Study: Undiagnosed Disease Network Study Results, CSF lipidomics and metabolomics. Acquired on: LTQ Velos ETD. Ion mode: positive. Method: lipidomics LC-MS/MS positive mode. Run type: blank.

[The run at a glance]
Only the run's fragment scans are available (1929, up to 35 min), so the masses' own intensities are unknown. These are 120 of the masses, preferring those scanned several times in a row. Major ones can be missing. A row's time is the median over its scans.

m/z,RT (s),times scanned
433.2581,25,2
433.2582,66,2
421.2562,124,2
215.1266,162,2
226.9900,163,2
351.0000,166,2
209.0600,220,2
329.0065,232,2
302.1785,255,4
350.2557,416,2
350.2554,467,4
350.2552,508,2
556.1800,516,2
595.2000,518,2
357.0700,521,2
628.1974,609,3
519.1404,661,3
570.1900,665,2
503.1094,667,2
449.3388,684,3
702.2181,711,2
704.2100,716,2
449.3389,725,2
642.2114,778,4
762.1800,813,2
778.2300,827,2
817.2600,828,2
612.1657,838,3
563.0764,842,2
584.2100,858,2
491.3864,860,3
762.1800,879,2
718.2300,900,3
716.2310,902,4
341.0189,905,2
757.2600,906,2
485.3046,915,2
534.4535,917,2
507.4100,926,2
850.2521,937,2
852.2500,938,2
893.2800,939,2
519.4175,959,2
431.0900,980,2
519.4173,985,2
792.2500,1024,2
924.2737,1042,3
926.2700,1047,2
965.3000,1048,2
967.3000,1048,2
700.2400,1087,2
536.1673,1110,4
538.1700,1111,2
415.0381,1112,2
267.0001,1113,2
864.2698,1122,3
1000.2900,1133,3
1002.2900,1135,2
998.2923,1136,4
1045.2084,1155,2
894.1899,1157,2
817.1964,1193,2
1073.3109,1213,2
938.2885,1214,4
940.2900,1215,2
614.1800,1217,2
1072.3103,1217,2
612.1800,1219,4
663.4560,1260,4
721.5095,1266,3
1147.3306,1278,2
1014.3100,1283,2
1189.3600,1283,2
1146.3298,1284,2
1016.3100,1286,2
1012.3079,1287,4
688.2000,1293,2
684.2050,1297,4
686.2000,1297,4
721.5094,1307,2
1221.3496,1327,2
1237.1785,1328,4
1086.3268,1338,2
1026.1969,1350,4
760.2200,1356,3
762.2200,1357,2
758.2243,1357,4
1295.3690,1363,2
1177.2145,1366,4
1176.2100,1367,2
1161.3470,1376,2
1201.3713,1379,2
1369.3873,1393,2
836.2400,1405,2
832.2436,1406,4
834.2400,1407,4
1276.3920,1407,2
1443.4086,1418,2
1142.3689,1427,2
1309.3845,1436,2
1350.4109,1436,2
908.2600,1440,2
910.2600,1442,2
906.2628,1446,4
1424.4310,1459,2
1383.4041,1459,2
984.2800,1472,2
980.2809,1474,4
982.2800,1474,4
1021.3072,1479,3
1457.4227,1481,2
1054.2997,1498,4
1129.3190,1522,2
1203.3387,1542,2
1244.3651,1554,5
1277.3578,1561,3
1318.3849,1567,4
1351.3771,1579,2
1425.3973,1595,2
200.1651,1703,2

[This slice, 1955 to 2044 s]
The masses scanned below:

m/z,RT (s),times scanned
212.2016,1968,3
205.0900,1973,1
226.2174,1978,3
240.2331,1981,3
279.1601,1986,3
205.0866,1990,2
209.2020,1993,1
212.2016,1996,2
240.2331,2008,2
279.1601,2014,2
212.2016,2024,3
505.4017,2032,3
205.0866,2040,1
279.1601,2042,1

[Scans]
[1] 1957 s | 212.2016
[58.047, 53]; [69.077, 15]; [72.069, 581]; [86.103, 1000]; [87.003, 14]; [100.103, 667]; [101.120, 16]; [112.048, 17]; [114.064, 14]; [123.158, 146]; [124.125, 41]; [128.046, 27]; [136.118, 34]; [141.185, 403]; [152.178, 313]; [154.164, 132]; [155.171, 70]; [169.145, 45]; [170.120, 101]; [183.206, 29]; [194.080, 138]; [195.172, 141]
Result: Tentative composition C13H26NO+. A better scan would help confirm this. Much of the strong signal is not assigned to this ion.

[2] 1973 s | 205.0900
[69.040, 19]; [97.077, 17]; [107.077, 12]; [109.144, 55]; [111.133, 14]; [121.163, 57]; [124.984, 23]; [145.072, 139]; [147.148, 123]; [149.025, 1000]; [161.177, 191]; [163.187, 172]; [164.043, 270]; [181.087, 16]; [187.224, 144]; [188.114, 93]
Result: No confident formula. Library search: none.

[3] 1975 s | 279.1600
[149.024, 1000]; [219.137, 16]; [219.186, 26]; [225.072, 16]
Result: Likely formula C16H22O4 ([M+H]+, ion C16H23O4+). (p = 0.79).
Possible structures for C16H22O4 [M+H]+ (probability):
- Dibutyl phthalate, CCCCOC(=O)c1ccccc1C(=O)OCCCC, p=0.26
- Diisobutyl phthalate, CC(C)COC(=O)c1ccccc1C(=O)OCC(C)C, p=0.04
- Octyl hydrogen phthalate, CCCCCCCCOC(=O)c1ccccc1C(=O)O, p=0.04
- none of these, p=0.66

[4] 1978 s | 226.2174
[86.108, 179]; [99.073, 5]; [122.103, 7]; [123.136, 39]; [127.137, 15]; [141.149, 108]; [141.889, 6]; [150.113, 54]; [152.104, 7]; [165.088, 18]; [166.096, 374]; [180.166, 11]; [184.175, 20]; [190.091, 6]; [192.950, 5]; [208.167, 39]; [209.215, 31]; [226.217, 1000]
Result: Tentative composition C14H28NO+. A better scan would help confirm this.

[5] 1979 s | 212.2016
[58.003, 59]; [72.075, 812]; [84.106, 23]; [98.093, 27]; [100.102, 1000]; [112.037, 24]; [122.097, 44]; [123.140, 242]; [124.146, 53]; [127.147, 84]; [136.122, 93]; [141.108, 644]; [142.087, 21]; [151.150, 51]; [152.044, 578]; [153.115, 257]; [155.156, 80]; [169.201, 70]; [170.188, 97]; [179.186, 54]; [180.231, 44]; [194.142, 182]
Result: Tentative composition C13H26NO+. A better scan would help confirm this.

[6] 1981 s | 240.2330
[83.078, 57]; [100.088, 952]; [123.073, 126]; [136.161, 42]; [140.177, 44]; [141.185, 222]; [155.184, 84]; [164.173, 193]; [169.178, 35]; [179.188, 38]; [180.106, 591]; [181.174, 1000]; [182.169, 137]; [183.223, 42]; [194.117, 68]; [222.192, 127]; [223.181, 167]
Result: Tentative composition C15H30NO+. A better scan would help confirm this.

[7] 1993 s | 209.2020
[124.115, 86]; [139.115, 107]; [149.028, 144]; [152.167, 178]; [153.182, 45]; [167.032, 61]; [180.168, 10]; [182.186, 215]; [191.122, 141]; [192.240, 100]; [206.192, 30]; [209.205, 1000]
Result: Reads as siloxane background ion. A better scan would help confirm this. (p = 0.93)

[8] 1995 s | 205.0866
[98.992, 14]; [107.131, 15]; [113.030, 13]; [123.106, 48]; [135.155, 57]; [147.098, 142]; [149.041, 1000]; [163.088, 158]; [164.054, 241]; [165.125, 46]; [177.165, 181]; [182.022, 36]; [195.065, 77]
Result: Composition C12H13O3+; not identified further. A better scan would help confirm this. Much of the strong signal is not assigned to this ion.

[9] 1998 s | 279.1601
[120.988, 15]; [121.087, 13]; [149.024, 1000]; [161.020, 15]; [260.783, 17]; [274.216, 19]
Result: Likely formula C16H22O4 ([M+H]+, ion C16H23O4+). (p = 0.75).
Possible structures for C16H22O4 [M+H]+ (probability):
- Dibutyl phthalate, CCCCOC(=O)c1ccccc1C(=O)OCCCC, p=0.15
- Diisobutyl phthalate, CC(C)COC(=O)c1ccccc1C(=O)OCC(C)C, p=0.05
- Octyl hydrogen phthalate, CCCCCCCCOC(=O)c1ccccc1C(=O)O, p=0.05
- none of these, p=0.75

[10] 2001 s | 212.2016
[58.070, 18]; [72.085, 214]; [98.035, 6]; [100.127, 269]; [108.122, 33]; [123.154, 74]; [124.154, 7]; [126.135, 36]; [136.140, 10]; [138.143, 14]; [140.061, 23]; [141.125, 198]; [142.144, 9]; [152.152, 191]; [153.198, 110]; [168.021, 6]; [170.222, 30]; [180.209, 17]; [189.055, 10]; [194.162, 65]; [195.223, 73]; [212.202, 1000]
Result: Tentative composition C13H26NO+. A better scan would help confirm this.

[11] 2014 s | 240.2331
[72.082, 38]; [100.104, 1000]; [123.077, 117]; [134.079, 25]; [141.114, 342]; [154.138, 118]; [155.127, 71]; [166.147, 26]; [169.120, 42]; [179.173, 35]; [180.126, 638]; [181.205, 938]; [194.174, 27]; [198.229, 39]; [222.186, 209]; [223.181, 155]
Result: Tentative composition C15H30NO+. A better scan would help confirm this.

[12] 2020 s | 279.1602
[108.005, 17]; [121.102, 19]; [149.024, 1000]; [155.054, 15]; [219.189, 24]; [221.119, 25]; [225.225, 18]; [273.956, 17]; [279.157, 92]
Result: Likely formula C16H22O4 ([M+H]+, ion C16H23O4+). (p = 0.82).
Possible structures for C16H22O4 [M+H]+ (probability):
- Dibutyl phthalate, CCCCOC(=O)c1ccccc1C(=O)OCCCC, p=0.29
- Diisobutyl phthalate, CC(C)COC(=O)c1ccccc1C(=O)OCC(C)C, p=0.05
- Octyl hydrogen phthalate, CCCCCCCCOC(=O)c1ccccc1C(=O)O, p=0.04
- none of these, p=0.62

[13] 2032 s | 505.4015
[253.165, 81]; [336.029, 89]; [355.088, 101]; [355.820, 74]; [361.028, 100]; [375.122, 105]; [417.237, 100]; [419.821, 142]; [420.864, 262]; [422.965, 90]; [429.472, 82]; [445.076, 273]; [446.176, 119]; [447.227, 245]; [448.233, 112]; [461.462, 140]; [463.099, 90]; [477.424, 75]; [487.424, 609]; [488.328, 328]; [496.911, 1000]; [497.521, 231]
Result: Tentative composition C30H53N2O4+. A better scan would help confirm this.

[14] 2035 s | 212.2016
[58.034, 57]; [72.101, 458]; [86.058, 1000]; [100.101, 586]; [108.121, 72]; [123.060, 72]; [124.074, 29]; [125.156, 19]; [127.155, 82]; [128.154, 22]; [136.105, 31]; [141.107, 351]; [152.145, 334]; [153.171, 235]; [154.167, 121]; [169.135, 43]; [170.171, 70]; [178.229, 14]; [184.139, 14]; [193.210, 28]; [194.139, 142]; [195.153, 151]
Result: Tentative composition C13H26NO+. A better scan would help confirm this. Much of the strong signal is not assigned to this ion.

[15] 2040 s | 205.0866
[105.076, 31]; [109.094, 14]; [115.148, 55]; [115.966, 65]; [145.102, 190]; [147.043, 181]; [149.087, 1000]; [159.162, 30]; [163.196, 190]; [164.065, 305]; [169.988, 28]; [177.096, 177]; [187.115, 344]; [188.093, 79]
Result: Tentative composition C12H13O3+. A better scan would help confirm this.

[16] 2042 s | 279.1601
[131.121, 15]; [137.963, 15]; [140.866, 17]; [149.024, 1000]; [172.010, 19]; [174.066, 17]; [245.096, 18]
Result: Likely formula C16H22O4 ([M+H]+, ion C16H23O4+). (p = 0.82).
Possible structures for C16H22O4 [M+H]+ (probability):
- Diisobutyl phthalate, CC(C)COC(=O)c1ccccc1C(=O)OCC(C)C, p=0.16
- Dibutyl phthalate, CCCCOC(=O)c1ccccc1C(=O)OCCCC, p=0.06
- Octyl hydrogen phthalate, CCCCCCCCOC(=O)c1ccccc1C(=O)O, p=0.04
- none of these, p=0.74

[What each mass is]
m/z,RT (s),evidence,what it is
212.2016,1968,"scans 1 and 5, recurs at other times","tentatively C13H26NO+ (the spectrum may be mixed) (perhaps background, or a peak's tail)"
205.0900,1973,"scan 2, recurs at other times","not assigned (perhaps background, or a peak's tail)"
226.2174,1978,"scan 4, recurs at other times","tentatively C14H28NO+ (perhaps background, or a peak's tail)"
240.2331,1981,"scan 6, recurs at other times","tentatively C15H30NO+ (perhaps background, or a peak's tail)"
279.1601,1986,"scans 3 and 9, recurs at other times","probably C16H22O4 [M+H]+ (perhaps background, or a peak's tail)"
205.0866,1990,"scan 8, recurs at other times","probably C12H13O3+ (the spectrum may be mixed) (perhaps background, or a peak's tail)"
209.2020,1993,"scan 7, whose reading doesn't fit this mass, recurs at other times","not assigned (perhaps background, or a peak's tail)"
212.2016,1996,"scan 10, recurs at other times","tentatively C13H26NO+ (perhaps background, or a peak's tail)"
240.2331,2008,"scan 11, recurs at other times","tentatively C15H30NO+ (perhaps background, or a peak's tail)"
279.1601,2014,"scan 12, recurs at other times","probably C16H22O4 [M+H]+ (perhaps background, or a peak's tail)"
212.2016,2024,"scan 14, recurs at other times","tentatively C13H26NO+ (the spectrum may be mixed) (perhaps background, or a peak's tail)"
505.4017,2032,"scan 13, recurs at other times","tentatively C30H53N2O4+ (perhaps background, or a peak's tail)"
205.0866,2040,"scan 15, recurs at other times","tentatively C12H13O3+ (perhaps background, or a peak's tail)"
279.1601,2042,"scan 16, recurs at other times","probably C16H22O4 [M+H]+ (perhaps background, or a peak's tail)"